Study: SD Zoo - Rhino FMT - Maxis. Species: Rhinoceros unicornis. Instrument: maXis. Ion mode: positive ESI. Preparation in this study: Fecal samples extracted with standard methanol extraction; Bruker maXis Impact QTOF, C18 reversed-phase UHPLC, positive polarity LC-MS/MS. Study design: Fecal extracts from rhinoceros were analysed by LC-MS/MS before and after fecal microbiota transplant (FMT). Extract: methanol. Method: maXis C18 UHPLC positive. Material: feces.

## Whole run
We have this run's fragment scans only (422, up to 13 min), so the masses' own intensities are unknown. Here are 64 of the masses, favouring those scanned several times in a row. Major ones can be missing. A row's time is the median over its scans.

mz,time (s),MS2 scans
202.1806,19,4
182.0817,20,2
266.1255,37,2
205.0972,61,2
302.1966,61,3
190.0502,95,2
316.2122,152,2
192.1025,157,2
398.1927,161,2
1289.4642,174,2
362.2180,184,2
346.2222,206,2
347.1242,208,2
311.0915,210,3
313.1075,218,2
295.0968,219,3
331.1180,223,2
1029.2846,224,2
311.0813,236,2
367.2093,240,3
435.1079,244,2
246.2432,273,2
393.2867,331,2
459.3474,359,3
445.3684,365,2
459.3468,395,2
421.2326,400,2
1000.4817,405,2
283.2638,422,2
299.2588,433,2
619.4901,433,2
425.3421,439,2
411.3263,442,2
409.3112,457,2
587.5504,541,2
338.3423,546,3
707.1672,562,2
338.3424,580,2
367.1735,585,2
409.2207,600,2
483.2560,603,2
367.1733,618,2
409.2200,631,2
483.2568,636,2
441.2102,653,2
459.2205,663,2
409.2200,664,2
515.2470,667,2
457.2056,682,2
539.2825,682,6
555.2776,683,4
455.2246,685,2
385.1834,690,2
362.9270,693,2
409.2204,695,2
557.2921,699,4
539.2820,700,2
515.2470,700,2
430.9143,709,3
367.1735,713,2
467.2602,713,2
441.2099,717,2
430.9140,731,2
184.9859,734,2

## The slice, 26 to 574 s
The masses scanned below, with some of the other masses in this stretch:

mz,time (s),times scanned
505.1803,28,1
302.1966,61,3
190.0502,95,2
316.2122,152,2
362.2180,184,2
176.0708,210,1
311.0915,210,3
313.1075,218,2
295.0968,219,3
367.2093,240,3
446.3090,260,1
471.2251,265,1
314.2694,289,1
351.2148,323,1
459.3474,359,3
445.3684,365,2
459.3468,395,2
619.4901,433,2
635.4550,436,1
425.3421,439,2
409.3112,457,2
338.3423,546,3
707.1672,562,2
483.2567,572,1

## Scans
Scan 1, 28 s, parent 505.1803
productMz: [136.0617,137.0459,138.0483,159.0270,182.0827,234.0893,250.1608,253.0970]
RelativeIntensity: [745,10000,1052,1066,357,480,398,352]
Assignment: Ion formula probably C20H25N8O8+. Likely class: Purine nucleosides.
Peak assignments: 137.0459: C5H5N4O+

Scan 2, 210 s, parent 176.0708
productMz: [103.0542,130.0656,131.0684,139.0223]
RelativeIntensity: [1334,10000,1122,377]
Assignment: Likely Indole-3-acetic acid, O=C(O)Cc1c[nH]c2ccccc12 (C10H9NO2, [M+H]+). Likely class: Indoles and derivatives.
Candidates for C10H9NO2 [M+H]+, with the chance of each: Indole-3-acetic acid, O=C(O)Cc1c[nH]c2ccccc12: 0.71 | something else: 0.29
Peak assignments: 103.0542: C8H7+ | 130.0656: C9H8N+ indolylmethyl (quinolinium)

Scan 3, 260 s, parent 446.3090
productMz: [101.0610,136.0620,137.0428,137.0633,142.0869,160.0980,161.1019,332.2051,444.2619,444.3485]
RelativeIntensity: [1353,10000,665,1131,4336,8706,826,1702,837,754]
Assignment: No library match. No confident formula. By mass alone: 142.0869 C7H12NO2+, 136.0620 C5H6N5+.

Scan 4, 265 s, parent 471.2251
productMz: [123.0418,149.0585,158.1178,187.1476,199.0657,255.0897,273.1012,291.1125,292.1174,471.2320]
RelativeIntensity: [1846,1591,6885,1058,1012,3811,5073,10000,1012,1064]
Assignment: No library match. No confident formula. By mass alone: 158.1178 C8H16NO2+.

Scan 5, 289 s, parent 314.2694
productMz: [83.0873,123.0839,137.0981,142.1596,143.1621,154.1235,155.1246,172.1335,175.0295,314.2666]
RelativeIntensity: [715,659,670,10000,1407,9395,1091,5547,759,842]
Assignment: Ion formula C18H36NO3+; adduct and structure open. This scan alone may not settle the call.
Peak assignments: 142.1596: C9H20N+ | 154.1235: C9H16NO+ | 172.1335: C9H18NO2+ | 314.2666: precursor

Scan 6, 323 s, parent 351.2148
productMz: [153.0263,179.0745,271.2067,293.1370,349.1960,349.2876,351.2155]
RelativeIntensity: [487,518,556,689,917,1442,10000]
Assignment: Ion formula C18H32NaO5+; adduct and structure open. Another ion of the same compound would help confirm this.

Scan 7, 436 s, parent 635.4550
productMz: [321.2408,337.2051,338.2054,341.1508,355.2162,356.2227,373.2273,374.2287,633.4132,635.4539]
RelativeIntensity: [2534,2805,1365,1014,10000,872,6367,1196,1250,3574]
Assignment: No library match. No confident formula.

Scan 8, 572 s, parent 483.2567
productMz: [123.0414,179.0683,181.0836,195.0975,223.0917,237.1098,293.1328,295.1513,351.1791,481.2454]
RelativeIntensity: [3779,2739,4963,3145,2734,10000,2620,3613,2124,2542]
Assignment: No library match. No confident formula.

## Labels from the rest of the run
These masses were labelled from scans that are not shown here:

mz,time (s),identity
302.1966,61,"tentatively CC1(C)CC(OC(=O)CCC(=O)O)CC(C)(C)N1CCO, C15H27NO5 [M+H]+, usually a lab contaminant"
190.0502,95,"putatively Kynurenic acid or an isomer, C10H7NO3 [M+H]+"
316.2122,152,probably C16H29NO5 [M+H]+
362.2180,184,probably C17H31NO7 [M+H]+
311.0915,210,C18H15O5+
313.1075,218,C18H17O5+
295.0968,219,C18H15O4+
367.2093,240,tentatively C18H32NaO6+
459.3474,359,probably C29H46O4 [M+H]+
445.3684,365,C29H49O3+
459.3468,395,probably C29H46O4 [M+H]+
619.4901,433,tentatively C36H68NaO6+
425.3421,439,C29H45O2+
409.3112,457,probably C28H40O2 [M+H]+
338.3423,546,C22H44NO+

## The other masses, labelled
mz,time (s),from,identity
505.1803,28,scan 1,tentatively C20H25N8O8+
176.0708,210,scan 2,"likely Indole-3-acetic acid, C10H9NO2 [M+H]+"
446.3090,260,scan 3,not assigned
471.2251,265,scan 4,not assigned
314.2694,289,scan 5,probably C18H36NO3+
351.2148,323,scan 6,probably C18H32NaO5+
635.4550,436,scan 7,not assigned
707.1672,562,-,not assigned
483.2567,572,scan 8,not assigned